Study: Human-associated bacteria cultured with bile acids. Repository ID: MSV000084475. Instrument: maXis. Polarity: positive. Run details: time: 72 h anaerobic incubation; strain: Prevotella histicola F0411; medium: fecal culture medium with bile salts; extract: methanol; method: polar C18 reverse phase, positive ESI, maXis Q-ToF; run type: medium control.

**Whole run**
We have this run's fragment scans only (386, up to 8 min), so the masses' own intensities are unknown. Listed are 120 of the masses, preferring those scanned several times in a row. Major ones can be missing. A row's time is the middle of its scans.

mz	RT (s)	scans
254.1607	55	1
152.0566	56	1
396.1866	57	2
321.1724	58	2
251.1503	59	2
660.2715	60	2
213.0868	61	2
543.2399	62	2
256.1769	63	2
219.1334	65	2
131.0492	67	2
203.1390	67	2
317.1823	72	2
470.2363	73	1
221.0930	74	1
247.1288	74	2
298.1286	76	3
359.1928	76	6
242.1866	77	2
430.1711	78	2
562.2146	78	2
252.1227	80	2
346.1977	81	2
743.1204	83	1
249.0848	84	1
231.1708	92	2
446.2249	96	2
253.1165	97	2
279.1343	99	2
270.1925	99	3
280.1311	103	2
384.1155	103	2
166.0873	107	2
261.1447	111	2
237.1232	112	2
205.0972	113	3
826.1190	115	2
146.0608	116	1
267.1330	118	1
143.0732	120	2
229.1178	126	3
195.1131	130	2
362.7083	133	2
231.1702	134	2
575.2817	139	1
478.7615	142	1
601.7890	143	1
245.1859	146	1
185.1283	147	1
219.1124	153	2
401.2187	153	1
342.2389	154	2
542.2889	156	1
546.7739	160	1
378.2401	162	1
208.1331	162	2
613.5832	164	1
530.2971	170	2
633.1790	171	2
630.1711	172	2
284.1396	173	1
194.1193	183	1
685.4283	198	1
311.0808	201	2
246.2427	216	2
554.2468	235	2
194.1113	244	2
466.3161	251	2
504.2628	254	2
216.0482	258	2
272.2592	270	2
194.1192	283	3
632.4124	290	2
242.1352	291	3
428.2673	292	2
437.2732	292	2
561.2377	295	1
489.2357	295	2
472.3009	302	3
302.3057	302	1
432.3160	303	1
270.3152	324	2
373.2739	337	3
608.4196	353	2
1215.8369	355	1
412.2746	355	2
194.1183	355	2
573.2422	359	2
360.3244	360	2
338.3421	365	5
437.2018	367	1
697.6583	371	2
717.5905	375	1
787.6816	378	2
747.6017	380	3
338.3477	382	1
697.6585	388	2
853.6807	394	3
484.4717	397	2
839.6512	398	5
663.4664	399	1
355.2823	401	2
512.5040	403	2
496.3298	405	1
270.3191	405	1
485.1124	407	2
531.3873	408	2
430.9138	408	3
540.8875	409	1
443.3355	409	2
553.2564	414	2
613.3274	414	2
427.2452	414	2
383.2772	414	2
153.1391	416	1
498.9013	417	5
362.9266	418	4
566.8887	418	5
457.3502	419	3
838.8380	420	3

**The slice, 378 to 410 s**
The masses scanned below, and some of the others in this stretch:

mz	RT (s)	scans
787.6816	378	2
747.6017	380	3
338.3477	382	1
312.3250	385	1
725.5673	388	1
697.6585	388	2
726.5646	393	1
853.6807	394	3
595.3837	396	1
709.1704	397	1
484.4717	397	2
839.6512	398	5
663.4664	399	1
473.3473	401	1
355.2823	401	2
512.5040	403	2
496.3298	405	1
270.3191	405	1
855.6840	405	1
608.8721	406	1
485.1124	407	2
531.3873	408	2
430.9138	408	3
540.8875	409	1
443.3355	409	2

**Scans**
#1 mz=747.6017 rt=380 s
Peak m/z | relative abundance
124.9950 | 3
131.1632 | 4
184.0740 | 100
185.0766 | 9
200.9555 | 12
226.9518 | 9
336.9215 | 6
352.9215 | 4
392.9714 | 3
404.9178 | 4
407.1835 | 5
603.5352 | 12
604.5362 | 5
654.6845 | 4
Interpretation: A weak lead: SM 36:1;O3, C41H83N2O7P, [M+H]+.

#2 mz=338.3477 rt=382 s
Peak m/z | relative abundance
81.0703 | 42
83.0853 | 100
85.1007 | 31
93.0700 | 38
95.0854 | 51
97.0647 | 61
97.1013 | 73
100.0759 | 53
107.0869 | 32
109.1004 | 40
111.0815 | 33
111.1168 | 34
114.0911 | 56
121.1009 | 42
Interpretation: Low-mass fragments fit 100.0759 C5H10NO+, 97.1013 C7H13+, 95.0854 C7H11+, 83.0853 C6H11+, 81.0703 C6H9+.

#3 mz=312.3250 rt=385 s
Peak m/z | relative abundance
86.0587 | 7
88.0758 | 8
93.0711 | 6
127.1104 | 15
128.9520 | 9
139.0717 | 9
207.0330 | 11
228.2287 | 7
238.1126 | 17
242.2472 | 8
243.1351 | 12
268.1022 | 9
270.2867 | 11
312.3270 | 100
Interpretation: Best ion formula, uncertain: C20H42NO+. A better scan would help confirm this.

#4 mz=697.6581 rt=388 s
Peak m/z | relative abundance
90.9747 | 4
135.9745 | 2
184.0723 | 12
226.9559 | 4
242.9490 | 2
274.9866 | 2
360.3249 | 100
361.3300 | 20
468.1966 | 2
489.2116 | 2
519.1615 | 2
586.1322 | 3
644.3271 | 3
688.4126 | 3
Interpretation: Composition C44H86N2NaO2+; not identified further. A better scan would help confirm this.

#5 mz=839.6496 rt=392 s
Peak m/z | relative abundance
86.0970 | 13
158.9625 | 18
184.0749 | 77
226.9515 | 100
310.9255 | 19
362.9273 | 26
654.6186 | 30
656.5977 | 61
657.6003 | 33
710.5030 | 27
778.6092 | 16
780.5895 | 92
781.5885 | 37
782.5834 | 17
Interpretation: Low-mass fragments fit 86.0970 C5H12N+.

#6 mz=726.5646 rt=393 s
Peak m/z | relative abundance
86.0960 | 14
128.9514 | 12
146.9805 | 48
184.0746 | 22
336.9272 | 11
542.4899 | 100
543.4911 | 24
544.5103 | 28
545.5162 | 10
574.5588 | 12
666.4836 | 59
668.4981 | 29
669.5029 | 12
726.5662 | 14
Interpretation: Low-mass fragments fit 86.0960 C5H12N+. Ranked ion formulas (unconfirmed): C45H76NO6+, score 0.22.

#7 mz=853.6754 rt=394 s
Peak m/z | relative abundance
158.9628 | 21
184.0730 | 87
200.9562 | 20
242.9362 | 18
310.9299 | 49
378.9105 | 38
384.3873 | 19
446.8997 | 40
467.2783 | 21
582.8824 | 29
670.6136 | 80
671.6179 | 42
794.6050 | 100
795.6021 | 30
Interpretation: Neutral losses: C3H9N to 794.6050. Peaks explained: 795.6021 C43H85N2NaO7P+, 794.6050 C44H86NNaO7P+. Likely the lipid SM 42:1;O3 (C47H95N2O7P, [M+Na]+).

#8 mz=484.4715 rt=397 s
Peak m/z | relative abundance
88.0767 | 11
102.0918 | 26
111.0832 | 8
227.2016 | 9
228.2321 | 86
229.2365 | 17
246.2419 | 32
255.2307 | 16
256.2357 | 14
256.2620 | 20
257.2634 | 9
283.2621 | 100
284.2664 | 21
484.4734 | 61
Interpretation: Fragment formulas: 283.2621 C18H35O2+, 246.2419 C14H32NO2+, 228.2321 C14H30NO+. Best ion formula, uncertain: C30H62NO3+.
Ranked candidates for C30H61NO3 [M+H]+:
CCCCCCCCCCCCCCCC(=O)OCCN(CCO)CCCCCCCCCC (in silico) 10%
none of these 90%

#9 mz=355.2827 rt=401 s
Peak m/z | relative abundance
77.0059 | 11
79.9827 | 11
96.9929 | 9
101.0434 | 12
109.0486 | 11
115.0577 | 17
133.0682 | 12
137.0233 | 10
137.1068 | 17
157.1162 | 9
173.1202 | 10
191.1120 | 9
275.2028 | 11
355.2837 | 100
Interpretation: Best ion formula, uncertain: C21H39O4+. A better scan would help confirm this.

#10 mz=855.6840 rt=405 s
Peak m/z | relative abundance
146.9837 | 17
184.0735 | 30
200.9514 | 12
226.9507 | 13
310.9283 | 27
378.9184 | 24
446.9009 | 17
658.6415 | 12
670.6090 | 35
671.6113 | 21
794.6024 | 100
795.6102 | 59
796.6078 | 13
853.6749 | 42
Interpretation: Neutral losses: C3H9N to 796.6078. A weak lead: SM 42:1;O3, C47H95N2O7P, [M+Na]+. What was isolated is the M+2 isotope of that ion.

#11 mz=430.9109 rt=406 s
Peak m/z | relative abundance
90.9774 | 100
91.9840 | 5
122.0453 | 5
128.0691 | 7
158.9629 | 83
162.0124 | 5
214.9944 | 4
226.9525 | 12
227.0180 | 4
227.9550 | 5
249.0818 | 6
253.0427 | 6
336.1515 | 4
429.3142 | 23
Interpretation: Likely salt cluster ion.

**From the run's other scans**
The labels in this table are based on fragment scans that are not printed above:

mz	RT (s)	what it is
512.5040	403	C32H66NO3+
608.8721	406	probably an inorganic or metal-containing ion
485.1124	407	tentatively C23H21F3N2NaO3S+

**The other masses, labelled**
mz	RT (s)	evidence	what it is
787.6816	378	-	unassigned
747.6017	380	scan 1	tentatively SM 36:1;O3, C41H83N2O7P [M+H]+
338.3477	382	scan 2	unassigned
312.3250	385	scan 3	tentatively C20H42NO+
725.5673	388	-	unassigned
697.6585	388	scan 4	probably C44H86N2NaO2+
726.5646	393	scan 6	unassigned
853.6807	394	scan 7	likely SM 42:1;O3, C47H95N2O7P [M+Na]+
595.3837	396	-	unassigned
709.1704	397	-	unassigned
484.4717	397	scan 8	tentatively C30H62NO3+
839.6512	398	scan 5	unassigned
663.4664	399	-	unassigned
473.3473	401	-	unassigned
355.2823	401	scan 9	tentatively C21H39O4+
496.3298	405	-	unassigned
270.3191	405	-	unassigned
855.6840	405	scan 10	perhaps an isotope peak of C47H95N2NaO7P+
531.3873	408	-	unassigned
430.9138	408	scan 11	probably a salt cluster ion
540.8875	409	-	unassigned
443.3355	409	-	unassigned